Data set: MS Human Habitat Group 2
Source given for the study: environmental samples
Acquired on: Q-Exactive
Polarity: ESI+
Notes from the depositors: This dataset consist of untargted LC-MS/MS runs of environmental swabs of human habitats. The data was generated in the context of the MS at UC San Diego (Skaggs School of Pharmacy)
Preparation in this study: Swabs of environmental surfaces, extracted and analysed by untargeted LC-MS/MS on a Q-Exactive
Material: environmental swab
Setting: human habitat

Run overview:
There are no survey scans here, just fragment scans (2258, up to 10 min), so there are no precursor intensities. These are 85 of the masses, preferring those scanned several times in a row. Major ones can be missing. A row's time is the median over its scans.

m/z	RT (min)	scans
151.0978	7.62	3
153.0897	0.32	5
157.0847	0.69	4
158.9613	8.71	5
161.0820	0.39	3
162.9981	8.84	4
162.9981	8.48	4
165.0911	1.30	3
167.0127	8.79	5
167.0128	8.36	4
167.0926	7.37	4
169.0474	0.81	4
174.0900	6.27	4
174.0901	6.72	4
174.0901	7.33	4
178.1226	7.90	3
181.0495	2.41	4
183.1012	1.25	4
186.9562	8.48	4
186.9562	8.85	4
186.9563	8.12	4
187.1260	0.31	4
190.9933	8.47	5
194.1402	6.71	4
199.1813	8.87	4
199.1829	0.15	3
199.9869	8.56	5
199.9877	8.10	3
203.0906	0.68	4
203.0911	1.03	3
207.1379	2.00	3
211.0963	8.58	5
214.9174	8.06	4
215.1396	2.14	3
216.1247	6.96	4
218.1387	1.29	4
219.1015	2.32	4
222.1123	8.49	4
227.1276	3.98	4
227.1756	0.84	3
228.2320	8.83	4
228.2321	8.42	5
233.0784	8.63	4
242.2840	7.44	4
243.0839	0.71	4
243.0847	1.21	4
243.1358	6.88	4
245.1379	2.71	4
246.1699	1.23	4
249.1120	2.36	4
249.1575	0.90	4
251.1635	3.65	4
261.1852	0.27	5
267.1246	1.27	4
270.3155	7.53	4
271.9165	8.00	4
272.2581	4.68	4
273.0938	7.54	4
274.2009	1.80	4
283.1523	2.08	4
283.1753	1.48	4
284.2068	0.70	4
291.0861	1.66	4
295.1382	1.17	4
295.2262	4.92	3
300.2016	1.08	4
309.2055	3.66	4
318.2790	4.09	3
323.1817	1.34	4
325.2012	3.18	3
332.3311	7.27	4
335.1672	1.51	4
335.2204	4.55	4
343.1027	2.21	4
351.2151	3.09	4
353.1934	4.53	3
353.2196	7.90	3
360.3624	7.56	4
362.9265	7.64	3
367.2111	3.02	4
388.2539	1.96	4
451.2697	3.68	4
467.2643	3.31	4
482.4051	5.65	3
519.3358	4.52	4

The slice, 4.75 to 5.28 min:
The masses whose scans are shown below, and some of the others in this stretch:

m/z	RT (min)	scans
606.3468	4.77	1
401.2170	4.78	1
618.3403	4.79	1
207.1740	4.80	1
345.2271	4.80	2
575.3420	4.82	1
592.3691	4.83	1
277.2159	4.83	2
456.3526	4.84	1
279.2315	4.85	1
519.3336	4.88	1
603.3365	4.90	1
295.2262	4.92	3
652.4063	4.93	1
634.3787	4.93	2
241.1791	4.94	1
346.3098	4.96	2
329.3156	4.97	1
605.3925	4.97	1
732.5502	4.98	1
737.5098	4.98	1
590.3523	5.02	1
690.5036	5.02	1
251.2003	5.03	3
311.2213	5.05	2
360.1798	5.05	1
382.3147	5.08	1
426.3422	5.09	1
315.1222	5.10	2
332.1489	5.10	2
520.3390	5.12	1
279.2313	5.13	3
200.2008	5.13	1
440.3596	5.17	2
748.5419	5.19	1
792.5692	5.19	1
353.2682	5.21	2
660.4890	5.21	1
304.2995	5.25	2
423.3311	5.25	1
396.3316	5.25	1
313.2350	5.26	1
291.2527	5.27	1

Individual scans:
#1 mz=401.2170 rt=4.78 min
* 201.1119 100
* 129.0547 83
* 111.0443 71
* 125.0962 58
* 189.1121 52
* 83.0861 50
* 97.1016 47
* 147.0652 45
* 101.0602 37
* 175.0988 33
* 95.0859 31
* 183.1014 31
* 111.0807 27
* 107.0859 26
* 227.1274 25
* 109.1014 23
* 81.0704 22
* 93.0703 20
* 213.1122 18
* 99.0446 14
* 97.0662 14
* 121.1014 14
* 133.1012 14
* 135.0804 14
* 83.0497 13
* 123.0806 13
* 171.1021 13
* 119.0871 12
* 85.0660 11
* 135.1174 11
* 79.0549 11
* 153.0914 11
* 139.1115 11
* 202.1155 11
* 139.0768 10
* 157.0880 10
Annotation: The ion is C20H33O8+.

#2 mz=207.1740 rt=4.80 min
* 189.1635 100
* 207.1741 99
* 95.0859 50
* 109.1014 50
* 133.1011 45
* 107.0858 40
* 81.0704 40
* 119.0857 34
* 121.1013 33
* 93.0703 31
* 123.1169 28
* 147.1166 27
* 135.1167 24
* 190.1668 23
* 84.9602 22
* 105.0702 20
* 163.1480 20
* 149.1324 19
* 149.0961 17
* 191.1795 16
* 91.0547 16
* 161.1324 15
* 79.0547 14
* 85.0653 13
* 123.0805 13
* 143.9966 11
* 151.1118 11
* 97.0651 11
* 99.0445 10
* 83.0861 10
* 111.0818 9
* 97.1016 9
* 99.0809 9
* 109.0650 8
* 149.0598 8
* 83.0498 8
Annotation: The ion is C14H23O+.

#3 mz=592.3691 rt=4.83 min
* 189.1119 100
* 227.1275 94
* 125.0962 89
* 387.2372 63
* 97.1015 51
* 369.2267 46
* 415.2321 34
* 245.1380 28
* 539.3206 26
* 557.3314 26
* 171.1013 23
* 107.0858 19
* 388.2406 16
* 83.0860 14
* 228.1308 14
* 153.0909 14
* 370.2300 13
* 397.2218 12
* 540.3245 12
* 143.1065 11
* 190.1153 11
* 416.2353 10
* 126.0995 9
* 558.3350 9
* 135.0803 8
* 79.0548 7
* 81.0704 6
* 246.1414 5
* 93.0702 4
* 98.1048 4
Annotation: Ion C29H54NO11+, likely [M+NH4]+ of C29H50O11; structure open.

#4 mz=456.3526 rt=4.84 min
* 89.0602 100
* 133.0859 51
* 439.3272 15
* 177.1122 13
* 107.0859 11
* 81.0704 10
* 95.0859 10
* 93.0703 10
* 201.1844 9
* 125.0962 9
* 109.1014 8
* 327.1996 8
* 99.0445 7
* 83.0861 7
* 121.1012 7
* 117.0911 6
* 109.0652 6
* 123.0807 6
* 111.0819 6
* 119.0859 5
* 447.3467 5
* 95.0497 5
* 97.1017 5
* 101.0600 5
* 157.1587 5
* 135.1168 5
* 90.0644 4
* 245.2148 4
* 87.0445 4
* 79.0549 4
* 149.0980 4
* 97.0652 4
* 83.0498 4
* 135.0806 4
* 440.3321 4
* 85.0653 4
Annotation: Ion C22H50NO8+, likely [M+NH4]+ of C22H46O8; structure open. Likely class: Organooxygen compounds.
Chance of each structure for C22H46O8 [M+NH4]+: CCCCCCCCOCCOCCOCCOCCOCCOCCOCCO (50%) | CCCCC(CC)COCCOCCOCCOCCOCCOCCOCCO (7%) | something else (43%)

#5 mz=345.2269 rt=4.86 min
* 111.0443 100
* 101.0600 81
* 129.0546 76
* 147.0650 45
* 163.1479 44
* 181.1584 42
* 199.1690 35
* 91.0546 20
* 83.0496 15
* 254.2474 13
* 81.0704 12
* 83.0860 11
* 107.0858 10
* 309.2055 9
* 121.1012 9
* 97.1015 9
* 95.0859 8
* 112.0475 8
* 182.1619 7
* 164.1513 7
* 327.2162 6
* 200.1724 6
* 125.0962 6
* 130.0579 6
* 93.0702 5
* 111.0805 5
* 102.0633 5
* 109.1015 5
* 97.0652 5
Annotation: Ion C18H33O6+, likely [M+H]+ of C18H32O6; structure open.
Chance of each structure for C18H32O6 [M+H]+: O=C(O)CCCCCCCCCCCOC(=O)CCCCC(=O)O (in silico) (12%) | something else (88%)

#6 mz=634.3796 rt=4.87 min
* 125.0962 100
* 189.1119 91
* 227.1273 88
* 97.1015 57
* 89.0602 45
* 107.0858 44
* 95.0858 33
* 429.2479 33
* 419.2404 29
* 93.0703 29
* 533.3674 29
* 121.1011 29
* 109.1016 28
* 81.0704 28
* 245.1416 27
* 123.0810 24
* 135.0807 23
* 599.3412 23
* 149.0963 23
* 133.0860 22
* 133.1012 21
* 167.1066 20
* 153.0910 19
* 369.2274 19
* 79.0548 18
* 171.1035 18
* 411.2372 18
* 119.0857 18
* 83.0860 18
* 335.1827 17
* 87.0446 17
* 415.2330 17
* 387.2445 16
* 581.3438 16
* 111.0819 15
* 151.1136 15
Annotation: Best ion formula, uncertain: C31H56NO12+.

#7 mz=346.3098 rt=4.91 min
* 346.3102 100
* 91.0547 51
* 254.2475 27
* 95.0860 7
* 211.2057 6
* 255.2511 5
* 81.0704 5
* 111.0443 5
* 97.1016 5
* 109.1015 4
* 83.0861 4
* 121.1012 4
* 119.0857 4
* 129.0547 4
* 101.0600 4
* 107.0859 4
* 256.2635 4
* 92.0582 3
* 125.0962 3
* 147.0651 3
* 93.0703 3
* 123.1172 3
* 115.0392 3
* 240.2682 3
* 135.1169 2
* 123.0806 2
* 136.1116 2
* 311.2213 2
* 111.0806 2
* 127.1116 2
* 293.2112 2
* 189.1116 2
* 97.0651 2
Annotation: Ion C23H40NO+, likely [M]+ of C23H40NO; structure open.

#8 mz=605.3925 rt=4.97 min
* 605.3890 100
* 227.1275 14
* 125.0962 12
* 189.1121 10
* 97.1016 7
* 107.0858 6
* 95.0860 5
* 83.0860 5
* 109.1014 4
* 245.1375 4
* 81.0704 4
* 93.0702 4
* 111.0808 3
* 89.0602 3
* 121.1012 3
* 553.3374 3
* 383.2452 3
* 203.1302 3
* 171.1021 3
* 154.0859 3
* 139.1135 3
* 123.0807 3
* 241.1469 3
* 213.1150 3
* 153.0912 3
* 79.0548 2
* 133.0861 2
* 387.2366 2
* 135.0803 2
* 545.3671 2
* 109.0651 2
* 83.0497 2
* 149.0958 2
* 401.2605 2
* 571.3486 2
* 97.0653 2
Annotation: Tentative formulas, best first: C31H57O11+, score 0.10. Fragments with one fitting formula: 109.1014 C8H13+, 107.0858 C8H11+, 97.1016 C7H13+, 95.0860 C7H11+, 83.0860 C6H11+.

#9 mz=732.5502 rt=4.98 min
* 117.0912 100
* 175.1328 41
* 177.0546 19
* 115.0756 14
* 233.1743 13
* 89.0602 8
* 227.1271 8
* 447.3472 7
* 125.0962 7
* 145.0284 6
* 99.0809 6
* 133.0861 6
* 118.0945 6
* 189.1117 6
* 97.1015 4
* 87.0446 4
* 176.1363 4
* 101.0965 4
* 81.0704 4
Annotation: [M+NH4]+ of C36H74O13; best candidate, uncertain: PPG (12), CC(O)COC(C)COC(C)COC(C)COC(C)COC(C)COC(C)COC(C)COC(C)COC(C)COC(C)COC(C)CO.
Chance of each structure for C36H74O13 [M+NH4]+: PPG (12), CC(O)COC(C)COC(C)COC(C)COC(C)COC(C)COC(C)COC(C)COC(C)COC(C)COC(C)COC(C)CO (69%) | OCCCOCCCOCCCOCCCOCCCOCCCOCCCOCCCOCCCOCCCOCCCOCCCO (5%) | something else (26%)

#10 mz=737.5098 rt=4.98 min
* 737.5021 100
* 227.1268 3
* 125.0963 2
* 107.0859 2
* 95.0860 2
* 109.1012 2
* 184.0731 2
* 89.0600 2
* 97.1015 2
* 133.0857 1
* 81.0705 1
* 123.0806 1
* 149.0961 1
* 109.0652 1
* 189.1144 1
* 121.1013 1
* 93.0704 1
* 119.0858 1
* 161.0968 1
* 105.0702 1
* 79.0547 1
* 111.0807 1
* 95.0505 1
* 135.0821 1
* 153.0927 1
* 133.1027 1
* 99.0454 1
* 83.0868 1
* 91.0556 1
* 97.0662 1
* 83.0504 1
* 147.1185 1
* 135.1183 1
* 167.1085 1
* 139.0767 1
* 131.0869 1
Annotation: Elutes with scan 9, and together they fit one molecule, C36H74O13, as [M+NH4]+ there and [M+Na]+ here. Going by this scan only: Fragments with one fitting formula: 109.1012 C8H13+, 107.0859 C8H11+, 97.1015 C7H13+, 95.0860 C7H11+, 89.0600 C4H9O2+. Often a marker: 89.0600 (polyethylene glycol unit); isomers are possible.

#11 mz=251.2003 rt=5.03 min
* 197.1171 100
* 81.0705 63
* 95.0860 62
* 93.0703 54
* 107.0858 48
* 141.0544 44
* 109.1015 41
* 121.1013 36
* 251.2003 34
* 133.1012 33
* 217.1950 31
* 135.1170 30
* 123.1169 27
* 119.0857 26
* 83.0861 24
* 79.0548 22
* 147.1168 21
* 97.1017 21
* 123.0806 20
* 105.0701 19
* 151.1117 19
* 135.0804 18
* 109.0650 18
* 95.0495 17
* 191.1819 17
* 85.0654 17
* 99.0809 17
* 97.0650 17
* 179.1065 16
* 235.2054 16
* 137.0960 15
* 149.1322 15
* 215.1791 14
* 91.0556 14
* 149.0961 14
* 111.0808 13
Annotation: The ion is C16H27O2+.

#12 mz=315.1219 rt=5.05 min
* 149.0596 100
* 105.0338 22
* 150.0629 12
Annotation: Likely Diethylene glycol dibenzoate, O=C(OCCOCCOC(=O)c1ccccc1)c1ccccc1 or a close isomer (C18H18O5, [M+H]+).
Chance of each structure for C18H18O5 [M+H]+: Diethylene glycol dibenzoate, O=C(OCCOCCOC(=O)c1ccccc1)c1ccccc1 (42%) | something else (58%)

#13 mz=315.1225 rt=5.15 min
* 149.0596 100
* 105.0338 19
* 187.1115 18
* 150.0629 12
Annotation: Likely Diethylene glycol dibenzoate, O=C(OCCOCCOC(=O)c1ccccc1)c1ccccc1 or a close isomer (C18H18O5, [M+H]+).
Chance of each structure for C18H18O5 [M+H]+: Diethylene glycol dibenzoate, O=C(OCCOCCOC(=O)c1ccccc1)c1ccccc1 (41%) | something else (59%)

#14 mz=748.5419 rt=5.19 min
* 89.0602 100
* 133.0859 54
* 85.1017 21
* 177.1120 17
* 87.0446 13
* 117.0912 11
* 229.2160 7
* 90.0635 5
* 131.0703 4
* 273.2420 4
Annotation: [M+NH4]+ of C36H74O14; a weak lead is CCCCCCCCCCOCCOCCOCCOCCOCCOCCOCCOCCOCCOCCOCCOCCOCCO or something close to it. Likely class: Organooxygen compounds. A better scan would help confirm this.

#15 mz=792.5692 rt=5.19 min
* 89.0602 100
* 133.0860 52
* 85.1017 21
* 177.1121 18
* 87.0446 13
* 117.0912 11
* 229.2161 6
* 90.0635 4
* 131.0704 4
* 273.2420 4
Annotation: [M+NH4]+ of C38H78O15; a weak lead is CCCCCCCCCCOCCOCCOCCOCCOCCOCCOCCOCCOCCOCCOCCOCCOCCOCCO or something close to it.

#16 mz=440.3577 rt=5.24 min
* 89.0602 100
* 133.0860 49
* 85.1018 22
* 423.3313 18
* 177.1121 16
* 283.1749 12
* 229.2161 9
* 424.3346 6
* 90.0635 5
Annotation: [M+NH4]+ of C22H46O7; a weak lead is CCCCCCCCCCOCCOCCOCCOCCOCCOCCO or something close to it.
Chance of each structure for C22H46O7 [M+NH4]+: CCCCCCCCCCOCCOCCOCCOCCOCCOCCO (28%) | CC(C)CCCCCCCOCCOCCOCCOCCOCCOCCO (6%) | something else (66%)

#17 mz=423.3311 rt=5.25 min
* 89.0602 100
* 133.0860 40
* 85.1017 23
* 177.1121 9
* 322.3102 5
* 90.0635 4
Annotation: Appears at about the same time as scan 16, and together they fit one molecule, C22H46O7, as [M+NH4]+ there and [M+H]+ here. [M+H]+ of C22H46O7; a weak lead is CCCCCCCCCCOCCOCCOCCOCCOCCOCCO or something close to it. Likely class: Organooxygen compounds.

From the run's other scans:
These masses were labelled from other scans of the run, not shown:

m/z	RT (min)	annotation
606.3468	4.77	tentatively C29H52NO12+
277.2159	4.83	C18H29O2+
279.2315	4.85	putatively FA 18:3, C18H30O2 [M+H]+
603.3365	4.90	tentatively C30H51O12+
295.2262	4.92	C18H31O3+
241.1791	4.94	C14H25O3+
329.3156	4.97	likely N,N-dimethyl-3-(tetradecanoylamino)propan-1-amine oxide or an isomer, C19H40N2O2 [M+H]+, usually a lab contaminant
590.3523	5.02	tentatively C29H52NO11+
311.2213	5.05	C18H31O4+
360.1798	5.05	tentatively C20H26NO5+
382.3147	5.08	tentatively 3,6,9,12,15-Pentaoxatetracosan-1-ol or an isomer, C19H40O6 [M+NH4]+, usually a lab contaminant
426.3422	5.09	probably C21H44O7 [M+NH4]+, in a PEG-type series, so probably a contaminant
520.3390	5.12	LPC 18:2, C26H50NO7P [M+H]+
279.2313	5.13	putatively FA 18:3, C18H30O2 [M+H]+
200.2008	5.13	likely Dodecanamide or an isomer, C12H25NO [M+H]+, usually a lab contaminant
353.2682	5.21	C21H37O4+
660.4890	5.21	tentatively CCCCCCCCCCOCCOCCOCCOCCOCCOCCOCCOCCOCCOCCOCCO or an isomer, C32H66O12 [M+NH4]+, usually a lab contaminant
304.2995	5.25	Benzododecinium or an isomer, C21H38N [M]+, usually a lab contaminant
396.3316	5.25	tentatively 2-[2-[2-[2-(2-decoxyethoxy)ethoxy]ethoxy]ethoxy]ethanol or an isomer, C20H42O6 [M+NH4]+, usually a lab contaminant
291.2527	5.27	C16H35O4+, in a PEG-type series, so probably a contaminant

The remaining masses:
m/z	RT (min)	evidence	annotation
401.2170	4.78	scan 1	C20H33O8+
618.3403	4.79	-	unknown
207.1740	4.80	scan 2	C14H23O+
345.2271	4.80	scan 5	probably C18H32O6 [M+H]+
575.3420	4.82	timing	probably [M+H]+ of the molecule that gives 592.3691 (C29H50O11)
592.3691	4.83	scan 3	probably C29H50O11 [M+NH4]+
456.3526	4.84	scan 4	probably C22H46O8 [M+NH4]+
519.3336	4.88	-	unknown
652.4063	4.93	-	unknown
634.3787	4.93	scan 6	tentatively C31H56NO12+
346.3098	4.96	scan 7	probably C23H40NO [M]+
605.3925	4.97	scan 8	unknown
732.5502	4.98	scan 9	tentatively PPG (12), C36H74O13 [M+NH4]+, usually a lab contaminant
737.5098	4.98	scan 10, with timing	probably [M+Na]+ of the molecule that gives 732.5502 (tentatively PPG (12)), usually a lab contaminant
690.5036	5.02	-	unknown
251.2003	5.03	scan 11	C16H27O2+
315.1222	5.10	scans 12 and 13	likely Diethylene glycol dibenzoate or an isomer, C18H18O5 [M+H]+, usually a lab contaminant
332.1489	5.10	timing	probably [M+NH4]+ of the molecule that gives 315.1222 (likely Diethylene glycol dibenzoate or an isomer), usually a lab contaminant
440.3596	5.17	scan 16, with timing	probably [M+NH4]+ of the molecule that gives 423.3311 (tentatively CCCCCCCCCCOCCOCCOCCOCCOCCOCCO or an isomer), usually a lab contaminant
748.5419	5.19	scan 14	tentatively CCCCCCCCCCOCCOCCOCCOCCOCCOCCOCCOCCOCCOCCOCCOCCOCCO or an isomer, C36H74O14 [M+NH4]+, usually a lab contaminant
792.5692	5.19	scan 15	tentatively CCCCCCCCCCOCCOCCOCCOCCOCCOCCOCCOCCOCCOCCOCCOCCOCCOCCO or an isomer, C38H78O15 [M+NH4]+, usually a lab contaminant
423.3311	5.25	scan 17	tentatively CCCCCCCCCCOCCOCCOCCOCCOCCOCCO or an isomer, C22H46O7 [M+H]+, usually a lab contaminant
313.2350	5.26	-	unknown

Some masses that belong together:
- At 4.83 min, 2 masses probably come from one molecule, C29H50O11: 592.3691 [M+NH4]+ and 575.3420 [M+H]+.
- At 4.98 min, 2 masses probably come from one molecule, tentatively PPG (12) (C36H74O13), usually a lab contaminant: 732.5502 [M+NH4]+ and 737.5098 [M+Na]+.
- At 5.10 min, 2 masses probably come from one molecule, likely Diethylene glycol dibenzoate or an isomer (C18H18O5), usually a lab contaminant: 315.1222 [M+H]+ and 332.1489 [M+NH4]+.
- At 5.25 min, 2 masses probably come from one molecule, tentatively CCCCCCCCCCOCCOCCOCCOCCOCCOCCO or an isomer (C22H46O7), usually a lab contaminant: 423.3311 [M+H]+ and 440.3596 [M+NH4]+.